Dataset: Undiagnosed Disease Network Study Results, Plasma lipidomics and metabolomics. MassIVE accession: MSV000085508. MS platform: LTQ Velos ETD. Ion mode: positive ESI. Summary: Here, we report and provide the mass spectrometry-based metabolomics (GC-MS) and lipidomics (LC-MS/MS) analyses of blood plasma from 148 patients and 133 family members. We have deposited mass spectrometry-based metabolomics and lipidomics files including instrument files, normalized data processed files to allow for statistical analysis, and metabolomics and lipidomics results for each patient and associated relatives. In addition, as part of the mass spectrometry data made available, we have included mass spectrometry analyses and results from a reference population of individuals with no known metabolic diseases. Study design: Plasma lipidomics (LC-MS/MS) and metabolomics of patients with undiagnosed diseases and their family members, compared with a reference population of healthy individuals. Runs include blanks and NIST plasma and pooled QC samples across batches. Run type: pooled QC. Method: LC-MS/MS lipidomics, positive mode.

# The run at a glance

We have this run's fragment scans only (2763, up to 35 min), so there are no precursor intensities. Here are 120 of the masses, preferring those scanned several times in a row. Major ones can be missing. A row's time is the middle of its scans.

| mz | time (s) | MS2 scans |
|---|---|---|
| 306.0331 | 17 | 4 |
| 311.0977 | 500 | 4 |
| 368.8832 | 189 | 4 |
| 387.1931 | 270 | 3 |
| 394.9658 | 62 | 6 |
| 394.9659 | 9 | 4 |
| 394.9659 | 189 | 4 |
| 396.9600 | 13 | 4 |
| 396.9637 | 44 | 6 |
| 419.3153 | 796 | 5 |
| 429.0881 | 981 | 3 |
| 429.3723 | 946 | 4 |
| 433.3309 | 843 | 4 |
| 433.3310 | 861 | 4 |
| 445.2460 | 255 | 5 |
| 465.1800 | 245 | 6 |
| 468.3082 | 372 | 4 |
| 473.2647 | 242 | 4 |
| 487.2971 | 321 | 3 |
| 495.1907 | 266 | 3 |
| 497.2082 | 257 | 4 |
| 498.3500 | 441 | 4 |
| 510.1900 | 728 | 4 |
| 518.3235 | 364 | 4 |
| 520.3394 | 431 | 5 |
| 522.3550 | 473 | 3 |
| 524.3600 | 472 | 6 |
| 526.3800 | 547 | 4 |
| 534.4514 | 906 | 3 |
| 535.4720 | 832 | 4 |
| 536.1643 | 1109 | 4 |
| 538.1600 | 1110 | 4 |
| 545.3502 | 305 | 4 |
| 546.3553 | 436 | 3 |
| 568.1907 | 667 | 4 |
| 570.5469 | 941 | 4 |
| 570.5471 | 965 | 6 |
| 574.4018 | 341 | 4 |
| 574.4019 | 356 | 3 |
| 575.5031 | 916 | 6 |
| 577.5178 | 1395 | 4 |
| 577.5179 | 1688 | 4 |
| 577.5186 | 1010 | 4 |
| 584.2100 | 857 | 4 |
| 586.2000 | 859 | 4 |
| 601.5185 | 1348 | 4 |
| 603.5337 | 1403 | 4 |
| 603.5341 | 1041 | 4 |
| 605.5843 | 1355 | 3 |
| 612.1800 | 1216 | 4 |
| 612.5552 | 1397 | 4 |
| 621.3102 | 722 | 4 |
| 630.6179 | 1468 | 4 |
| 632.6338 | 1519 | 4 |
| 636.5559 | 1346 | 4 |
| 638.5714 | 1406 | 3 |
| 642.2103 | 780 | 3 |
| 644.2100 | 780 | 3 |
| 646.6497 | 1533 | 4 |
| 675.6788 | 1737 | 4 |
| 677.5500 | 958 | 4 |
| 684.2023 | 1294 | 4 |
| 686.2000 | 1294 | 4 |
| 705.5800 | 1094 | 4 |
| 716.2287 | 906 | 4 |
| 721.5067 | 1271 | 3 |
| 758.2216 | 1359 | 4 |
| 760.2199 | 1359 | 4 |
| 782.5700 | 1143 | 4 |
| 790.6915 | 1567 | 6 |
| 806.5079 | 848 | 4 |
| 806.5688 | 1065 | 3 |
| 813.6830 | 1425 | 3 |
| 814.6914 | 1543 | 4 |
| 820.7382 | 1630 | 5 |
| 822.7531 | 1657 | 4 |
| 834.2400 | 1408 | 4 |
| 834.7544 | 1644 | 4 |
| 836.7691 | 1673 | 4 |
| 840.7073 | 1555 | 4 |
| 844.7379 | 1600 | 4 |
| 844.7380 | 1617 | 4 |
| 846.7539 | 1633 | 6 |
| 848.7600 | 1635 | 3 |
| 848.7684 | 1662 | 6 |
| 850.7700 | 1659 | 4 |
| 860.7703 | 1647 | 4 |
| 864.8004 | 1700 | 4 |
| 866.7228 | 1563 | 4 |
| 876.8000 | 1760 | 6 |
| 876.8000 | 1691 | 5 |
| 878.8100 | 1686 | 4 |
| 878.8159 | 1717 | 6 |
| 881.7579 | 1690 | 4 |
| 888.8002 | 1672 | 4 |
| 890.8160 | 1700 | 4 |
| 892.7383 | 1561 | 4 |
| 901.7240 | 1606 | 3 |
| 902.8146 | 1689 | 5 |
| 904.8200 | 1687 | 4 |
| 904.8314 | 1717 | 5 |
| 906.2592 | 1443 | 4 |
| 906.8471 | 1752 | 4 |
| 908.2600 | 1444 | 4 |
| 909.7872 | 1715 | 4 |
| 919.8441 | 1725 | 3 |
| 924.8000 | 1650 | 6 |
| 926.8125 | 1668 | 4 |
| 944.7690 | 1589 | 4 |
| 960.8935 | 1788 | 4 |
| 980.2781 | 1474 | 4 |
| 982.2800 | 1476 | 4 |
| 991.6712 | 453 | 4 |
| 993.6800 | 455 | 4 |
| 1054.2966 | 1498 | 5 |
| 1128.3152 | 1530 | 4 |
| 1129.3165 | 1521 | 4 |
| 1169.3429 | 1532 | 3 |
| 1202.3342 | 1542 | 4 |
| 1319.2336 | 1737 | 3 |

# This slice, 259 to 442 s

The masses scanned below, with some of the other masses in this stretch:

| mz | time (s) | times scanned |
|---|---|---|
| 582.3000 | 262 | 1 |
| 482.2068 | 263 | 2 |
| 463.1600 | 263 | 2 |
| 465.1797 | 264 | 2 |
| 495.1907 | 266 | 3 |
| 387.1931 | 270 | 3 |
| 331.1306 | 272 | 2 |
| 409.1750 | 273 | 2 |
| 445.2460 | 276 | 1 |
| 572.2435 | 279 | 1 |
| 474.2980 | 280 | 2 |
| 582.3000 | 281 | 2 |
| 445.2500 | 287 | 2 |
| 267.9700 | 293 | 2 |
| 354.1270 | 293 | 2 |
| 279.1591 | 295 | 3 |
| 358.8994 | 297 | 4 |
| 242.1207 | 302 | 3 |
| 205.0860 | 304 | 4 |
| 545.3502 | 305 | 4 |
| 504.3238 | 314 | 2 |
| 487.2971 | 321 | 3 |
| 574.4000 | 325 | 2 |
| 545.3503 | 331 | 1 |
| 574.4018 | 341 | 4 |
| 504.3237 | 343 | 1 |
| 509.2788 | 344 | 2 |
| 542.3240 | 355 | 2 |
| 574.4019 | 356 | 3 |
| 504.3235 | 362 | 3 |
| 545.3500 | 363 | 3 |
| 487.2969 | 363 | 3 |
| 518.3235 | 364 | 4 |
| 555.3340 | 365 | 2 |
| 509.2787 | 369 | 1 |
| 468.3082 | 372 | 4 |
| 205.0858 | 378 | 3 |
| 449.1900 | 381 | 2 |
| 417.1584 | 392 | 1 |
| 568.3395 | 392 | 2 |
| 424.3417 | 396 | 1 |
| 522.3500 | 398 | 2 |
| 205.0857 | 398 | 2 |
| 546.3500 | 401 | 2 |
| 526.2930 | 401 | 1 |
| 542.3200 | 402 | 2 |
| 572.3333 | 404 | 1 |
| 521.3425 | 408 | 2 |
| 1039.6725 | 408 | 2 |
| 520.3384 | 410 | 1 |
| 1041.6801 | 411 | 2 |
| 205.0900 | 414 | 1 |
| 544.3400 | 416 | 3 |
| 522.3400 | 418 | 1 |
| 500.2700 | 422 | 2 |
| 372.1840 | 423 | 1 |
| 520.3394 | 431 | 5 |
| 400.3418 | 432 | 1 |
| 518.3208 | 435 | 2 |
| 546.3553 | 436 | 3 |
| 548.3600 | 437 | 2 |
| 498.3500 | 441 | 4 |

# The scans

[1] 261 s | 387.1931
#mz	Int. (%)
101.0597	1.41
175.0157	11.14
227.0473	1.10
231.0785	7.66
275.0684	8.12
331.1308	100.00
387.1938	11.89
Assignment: Precursor loses C4H8 to 331.1308. Formula candidates: C19H32O6P+ 0.45. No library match.

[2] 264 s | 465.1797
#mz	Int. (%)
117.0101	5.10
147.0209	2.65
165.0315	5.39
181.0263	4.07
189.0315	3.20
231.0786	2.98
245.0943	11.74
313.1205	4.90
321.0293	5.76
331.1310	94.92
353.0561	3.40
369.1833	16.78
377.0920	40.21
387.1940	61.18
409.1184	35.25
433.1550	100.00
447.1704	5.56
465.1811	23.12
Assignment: Precursor loses CH4O to 433.1550, C4H8 to 409.1184. Formula candidates: C20H35O8P2+ 0.64. If right, neutral C20H34O8P2, [M+H]+. If C20H35O8P2+: assigned ions: 447.1704 C20H33O7P2+, 433.1550 C19H31O7P2+, 409.1184 C16H27O8P2+, 377.0920 C15H23O7P2+, 369.1833 C19H30O5P+, 321.0293 C11H15O7P2+, 313.1205 C15H22O5P+, 245.0943 C11H18O4P+, 181.0263 C5H10O5P+, 165.0315 C5H10O4P+. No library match.

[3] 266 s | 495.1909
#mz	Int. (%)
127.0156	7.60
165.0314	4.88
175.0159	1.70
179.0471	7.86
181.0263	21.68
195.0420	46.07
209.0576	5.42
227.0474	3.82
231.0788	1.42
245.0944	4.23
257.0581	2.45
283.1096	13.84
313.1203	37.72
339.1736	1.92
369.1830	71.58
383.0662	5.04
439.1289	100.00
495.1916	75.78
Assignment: Precursor loses C4H8 to 439.1289. Formula candidates: C21H37O9P2+ 0.78. If right, neutral C21H36O9P2, [M+H]+. If C21H37O9P2+: peaks explained: 439.1289 C17H29O9P2+, 383.0662 C13H21O9P2+, 369.1830 C19H30O5P+, 313.1203 C15H22O5P+, 283.1096 C14H20O4P+, 245.0944 C11H18O4P+, 209.0576 C7H14O5P+, 195.0420 C6H12O5P+, 181.0263 C5H10O5P+, 179.0471 C6H12O4P+, 165.0314 C5H10O4P+, 127.0156 C2H8O4P+. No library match.

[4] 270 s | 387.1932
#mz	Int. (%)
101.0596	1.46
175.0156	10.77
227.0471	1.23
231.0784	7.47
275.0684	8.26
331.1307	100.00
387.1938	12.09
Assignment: Precursor loses C4H8 to 331.1307. Formula candidates: C19H32O6P+ 0.38. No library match.

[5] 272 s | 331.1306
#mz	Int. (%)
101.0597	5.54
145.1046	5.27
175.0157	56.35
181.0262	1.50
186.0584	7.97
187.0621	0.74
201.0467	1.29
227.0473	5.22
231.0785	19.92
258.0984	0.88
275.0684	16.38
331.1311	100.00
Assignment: Best ion formula, uncertain: C15H24O6P+. Confidence 0.50.
Chance of each structure for C15H23O6P [M+H]+: CCCCOP(=O)(OCC1(CO)COC1)Oc1ccccc1 (in silico) (0.15); something else (0.85)
Assigned peaks: m/z 101.0597 C5H9O2+; m/z 175.0157 C6H8O4P+ loss of C9H16O2; m/z 227.0473 C10H12O4P+ loss of C5H12O2; m/z 231.0785 C10H16O4P+ loss of C5H8O2; m/z 275.0684 C11H16O6P+ loss of C4H8; m/z 331.1311 C15H24O6P+ (precursor)

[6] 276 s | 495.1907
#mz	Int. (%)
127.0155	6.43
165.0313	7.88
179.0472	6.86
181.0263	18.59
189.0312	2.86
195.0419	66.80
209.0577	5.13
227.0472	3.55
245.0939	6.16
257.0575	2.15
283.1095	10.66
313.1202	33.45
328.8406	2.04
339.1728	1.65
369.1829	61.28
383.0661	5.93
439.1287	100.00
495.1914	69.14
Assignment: Precursor loses C4H8 to 439.1287. Formula candidates: C21H37O9P2+ 0.75. If right, neutral C21H36O9P2, [M+H]+. If C21H37O9P2+: fragments: 439.1287 C17H29O9P2+, 383.0661 C13H21O9P2+, 369.1829 C19H30O5P+, 313.1202 C15H22O5P+, 283.1095 C14H20O4P+, 245.0939 C11H18O4P+, 209.0577 C7H14O5P+, 195.0419 C6H12O5P+, 181.0263 C5H10O5P+, 179.0472 C6H12O4P+, 165.0313 C5H10O4P+, 127.0155 C2H8O4P+. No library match.

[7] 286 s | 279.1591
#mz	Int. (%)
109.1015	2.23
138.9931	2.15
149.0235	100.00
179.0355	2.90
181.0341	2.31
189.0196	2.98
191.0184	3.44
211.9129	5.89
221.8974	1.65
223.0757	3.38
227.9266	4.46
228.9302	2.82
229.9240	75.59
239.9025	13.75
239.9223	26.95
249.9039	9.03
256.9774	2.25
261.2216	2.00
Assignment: [M+H]+ of C16H22O4; probably Dibutyl phthalate, CCCCOC(=O)c1ccccc1C(=O)OCCCC or a near isomer. Some main peaks are unassigned, so the spectrum may be mixed.

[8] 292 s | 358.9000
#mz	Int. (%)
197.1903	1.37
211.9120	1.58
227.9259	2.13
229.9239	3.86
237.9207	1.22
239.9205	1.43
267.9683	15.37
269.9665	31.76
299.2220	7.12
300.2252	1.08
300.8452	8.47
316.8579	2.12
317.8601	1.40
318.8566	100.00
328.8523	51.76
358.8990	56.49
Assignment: Reads as inorganic or metal-containing ion. Confidence 0.80.

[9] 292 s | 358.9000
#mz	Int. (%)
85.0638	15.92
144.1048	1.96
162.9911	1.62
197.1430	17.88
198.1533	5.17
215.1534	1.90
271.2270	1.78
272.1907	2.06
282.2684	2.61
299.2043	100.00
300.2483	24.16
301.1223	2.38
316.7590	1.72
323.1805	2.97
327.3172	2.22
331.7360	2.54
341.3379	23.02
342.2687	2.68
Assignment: Reads as inorganic or metal-containing ion. This scan alone may not settle the call. Confidence 0.78.

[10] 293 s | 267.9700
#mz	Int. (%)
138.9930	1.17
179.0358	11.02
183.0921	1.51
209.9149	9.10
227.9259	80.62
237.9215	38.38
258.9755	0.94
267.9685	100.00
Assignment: Reads as inorganic or metal-containing ion. Confidence 0.80.

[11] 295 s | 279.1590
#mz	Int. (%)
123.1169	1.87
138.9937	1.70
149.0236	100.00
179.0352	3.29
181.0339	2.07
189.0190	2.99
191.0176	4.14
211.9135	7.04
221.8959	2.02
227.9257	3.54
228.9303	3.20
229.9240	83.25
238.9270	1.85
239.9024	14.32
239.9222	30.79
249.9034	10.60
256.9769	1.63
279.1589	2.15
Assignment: [M+H]+ of C16H22O4; probably Dibutyl phthalate, CCCCOC(=O)c1ccccc1C(=O)OCCCC or a near isomer. Some main peaks are unassigned, so the spectrum may be mixed.

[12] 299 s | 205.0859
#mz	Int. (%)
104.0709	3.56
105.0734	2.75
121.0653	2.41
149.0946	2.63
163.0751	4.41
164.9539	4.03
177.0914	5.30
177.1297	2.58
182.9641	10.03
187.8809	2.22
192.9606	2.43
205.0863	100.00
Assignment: Best ion formula, uncertain: C12H13O3+.

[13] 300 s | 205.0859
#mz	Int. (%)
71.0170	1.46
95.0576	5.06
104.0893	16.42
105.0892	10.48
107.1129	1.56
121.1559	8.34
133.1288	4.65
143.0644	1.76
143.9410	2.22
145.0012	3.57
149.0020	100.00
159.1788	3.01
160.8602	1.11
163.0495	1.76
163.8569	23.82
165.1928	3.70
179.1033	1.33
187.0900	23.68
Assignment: Composition C12H13O3+; not identified further. This scan alone may not settle the call. Some main peaks are unassigned, so the spectrum may be mixed.

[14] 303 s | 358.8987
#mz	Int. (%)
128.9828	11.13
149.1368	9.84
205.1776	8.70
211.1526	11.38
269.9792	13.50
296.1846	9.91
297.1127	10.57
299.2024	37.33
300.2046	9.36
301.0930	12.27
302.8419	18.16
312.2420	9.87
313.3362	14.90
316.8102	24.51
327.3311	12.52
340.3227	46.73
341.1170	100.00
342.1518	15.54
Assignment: Reads as inorganic or metal-containing ion. This scan alone may not settle the call. Confidence 0.78.

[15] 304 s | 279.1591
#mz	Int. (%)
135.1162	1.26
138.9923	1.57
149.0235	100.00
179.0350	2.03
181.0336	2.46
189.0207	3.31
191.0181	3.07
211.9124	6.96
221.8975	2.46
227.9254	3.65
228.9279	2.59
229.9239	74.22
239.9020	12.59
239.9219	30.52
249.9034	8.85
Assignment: [M+H]+ of C16H22O4; probably Dibutyl phthalate, CCCCOC(=O)c1ccccc1C(=O)OCCCC or a near isomer. Some main peaks are unassigned, so the spectrum may be mixed.

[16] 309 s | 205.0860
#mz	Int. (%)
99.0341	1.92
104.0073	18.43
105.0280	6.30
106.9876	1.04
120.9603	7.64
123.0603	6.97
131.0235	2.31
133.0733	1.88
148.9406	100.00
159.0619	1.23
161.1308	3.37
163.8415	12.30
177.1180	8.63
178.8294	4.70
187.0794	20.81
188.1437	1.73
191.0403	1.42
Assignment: Best ion formula, uncertain: C12H13O3+. This scan alone may not settle the call. Some main peaks are unassigned, so the spectrum may be mixed.

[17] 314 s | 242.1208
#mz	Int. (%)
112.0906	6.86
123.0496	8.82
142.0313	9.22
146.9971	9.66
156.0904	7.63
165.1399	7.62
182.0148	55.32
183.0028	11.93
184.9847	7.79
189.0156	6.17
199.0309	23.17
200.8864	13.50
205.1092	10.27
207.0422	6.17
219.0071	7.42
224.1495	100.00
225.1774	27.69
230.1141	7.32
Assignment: Best ion formula, uncertain: C12H20NO2S+. This scan alone may not settle the call. Some main peaks are unassigned, so the spectrum may be mixed.

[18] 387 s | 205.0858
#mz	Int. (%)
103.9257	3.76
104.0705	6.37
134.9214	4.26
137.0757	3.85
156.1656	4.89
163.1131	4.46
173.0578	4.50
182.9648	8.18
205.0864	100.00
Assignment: Best ion formula, uncertain: C12H13O3+. This scan alone may not settle the call.

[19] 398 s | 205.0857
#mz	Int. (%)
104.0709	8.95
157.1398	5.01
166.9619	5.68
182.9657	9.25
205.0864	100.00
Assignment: Best ion formula, uncertain: C12H13O3+.

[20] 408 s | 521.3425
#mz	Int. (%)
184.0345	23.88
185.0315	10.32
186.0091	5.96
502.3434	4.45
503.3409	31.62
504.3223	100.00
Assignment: Composition C26H51NO7P+; not identified further. Confidence 0.94. Class: Glycerophospholipids. What was isolated is the M+1 isotope of that ion.

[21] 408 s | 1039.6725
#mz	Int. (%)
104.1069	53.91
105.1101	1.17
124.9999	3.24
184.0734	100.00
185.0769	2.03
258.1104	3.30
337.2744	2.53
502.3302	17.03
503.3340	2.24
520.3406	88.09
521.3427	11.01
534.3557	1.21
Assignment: Best ion formula, uncertain: C52H101N2O14P2+. Confidence 0.84. Class: Glycerophospholipids.
Assigned peaks: m/z 104.1069 C5H14NO+; m/z 184.0734 C5H15NO4P+

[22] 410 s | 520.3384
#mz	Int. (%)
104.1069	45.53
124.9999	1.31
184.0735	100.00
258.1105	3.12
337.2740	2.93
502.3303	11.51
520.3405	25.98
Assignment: Lipid: LPC 18:2 (C26H50NO7P, [M+H]+). Double-bond position and branching are not determined.
Assigned peaks: m/z 104.1069 C5H14NO+; m/z 184.0735 C5H15NO4P+; m/z 502.3303 C26H49NO6P+ loss of H2O; m/z 520.3405 C26H51NO7P+ (precursor)

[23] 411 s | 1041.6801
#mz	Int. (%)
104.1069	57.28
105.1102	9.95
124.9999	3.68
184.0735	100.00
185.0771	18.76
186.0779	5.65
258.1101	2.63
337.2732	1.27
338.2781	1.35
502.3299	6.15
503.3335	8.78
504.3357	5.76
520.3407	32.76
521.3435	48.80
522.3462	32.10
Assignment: Best ion formula, uncertain: C52H101N2O14P2+. What was isolated is the M+2 isotope of that ion. Confidence 0.78.

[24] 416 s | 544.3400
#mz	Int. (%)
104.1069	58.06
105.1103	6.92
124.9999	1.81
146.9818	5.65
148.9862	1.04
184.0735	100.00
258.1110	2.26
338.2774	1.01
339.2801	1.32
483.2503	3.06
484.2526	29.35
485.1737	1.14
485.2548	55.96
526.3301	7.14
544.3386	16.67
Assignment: Probably LPC 20:4, C28H50NO7P, as [M+H]+. Confidence 0.86.
Assigned peaks: m/z 104.1069 C5H14NO+; m/z 184.0735 C5H15NO4P+; m/z 526.3301 C28H49NO6P+ loss of H2O; m/z 544.3386 C28H51NO7P+ (precursor)

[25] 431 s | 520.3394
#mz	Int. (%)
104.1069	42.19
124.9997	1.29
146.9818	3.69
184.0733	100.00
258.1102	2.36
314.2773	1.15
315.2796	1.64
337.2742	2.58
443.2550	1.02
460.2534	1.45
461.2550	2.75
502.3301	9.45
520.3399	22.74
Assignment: Ion C26H51NO7P+, likely [M+H]+ of C26H50NO7P; structure open. Confidence 0.97. Class: Glycerophospholipids.
Assigned peaks: m/z 104.1069 C5H14NO+; m/z 184.0733 C5H15NO4P+; m/z 502.3301 C26H49NO6P+ loss of H2O; m/z 520.3399 C26H51NO7P+ (precursor)

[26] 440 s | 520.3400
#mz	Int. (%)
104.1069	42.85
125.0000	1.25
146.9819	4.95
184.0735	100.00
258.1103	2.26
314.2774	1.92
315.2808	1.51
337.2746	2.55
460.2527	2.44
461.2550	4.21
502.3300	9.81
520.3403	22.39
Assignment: Ion C26H51NO7P+, likely [M+H]+ of C26H50NO7P; structure open. Confidence 0.96. Class: Glycerophospholipids.
Assigned peaks: m/z 104.1069 C5H14NO+; m/z 184.0735 C5H15NO4P+; m/z 502.3300 C26H49NO6P+ loss of H2O; m/z 520.3403 C26H51NO7P+ (precursor)

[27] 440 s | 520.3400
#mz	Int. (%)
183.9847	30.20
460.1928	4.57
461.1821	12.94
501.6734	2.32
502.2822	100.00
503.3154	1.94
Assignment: Composition C26H51NO7P+; not identified further. This scan alone may not settle the call. Some main peaks are unassigned, so the spectrum may be mixed.

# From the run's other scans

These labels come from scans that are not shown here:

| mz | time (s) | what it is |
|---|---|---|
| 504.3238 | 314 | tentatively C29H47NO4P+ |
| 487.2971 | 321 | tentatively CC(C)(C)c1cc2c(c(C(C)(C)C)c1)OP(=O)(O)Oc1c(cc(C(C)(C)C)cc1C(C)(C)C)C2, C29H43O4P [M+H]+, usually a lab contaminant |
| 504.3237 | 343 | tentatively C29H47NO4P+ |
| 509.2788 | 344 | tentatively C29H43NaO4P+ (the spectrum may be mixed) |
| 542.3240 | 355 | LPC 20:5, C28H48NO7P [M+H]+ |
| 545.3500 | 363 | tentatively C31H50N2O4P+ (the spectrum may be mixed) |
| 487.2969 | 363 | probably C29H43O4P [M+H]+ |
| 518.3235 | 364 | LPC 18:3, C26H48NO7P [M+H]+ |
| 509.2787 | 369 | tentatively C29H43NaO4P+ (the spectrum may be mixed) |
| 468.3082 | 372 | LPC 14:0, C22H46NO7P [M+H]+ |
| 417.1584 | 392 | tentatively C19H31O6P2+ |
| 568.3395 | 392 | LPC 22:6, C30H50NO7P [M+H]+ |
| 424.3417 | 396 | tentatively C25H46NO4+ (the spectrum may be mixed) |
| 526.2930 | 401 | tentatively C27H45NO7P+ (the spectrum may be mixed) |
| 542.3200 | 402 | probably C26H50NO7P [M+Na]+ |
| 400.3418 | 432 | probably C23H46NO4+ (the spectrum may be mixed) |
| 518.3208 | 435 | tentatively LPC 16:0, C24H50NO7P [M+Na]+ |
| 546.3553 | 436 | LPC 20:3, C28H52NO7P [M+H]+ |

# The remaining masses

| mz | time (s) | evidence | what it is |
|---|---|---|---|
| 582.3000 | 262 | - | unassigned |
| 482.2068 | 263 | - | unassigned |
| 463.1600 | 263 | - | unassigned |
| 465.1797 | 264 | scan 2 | unassigned |
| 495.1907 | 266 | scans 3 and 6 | unassigned |
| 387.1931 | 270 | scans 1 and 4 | unassigned |
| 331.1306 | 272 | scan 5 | tentatively C15H24O6P+ |
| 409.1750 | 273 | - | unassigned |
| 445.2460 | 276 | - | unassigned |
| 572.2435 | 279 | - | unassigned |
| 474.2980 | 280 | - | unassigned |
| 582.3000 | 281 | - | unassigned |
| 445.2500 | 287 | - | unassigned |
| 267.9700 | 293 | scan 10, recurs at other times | probably an inorganic or metal-containing ion (perhaps background, or a peak's tail) |
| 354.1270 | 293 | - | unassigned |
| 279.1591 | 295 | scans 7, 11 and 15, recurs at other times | likely Dibutyl phthalate or an isomer, C16H22O4 [M+H]+ (the spectrum may be mixed), usually a lab contaminant (perhaps background, or a peak's tail) |
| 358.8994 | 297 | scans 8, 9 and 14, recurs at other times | probably an inorganic or metal-containing ion (perhaps background, or a peak's tail) |
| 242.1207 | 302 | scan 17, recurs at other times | tentatively C12H20NO2S+ (the spectrum may be mixed) (perhaps background, or a peak's tail) |
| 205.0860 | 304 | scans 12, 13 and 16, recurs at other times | tentatively C12H13O3+ (perhaps background, or a peak's tail) |
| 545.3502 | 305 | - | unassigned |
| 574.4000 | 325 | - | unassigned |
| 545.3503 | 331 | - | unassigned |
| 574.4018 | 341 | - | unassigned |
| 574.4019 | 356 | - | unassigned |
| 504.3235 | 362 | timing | probably [M+NH4]+ of the molecule that gives 487.2969 (C29H43O4P) |
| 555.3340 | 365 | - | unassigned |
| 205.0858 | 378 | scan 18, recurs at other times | tentatively C12H13O3+ (perhaps background, or a peak's tail) |
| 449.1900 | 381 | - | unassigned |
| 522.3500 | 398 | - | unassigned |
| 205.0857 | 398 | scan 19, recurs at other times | tentatively C12H13O3+ (perhaps background, or a peak's tail) |
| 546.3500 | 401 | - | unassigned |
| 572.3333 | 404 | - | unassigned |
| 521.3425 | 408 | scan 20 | perhaps an isotope peak of C26H51NO7P+ |
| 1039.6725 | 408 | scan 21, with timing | probably [2M+H]+ of the molecule that gives 520.3384 (LPC 18:2) |
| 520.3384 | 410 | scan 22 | LPC 18:2, C26H50NO7P [M+H]+ |
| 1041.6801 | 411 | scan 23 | perhaps an isotope peak of C52H101N2O14P2+ |
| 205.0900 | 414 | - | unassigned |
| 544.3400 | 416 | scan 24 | likely LPC 20:4, C28H50NO7P [M+H]+ |
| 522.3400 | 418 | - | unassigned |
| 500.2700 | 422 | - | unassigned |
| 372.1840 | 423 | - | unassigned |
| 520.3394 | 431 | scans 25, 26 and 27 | probably C26H50NO7P [M+H]+ |
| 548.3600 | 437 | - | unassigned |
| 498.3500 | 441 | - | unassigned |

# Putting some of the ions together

- At 363 s, 2 masses probably come from one molecule, C29H43O4P: 487.2969 [M+H]+ and 504.3235 [M+NH4]+.
- At 410 s, 2 masses probably come from one molecule, LPC 18:2 (C26H50NO7P): 520.3384 [M+H]+ and 1039.6725 [2M+H]+.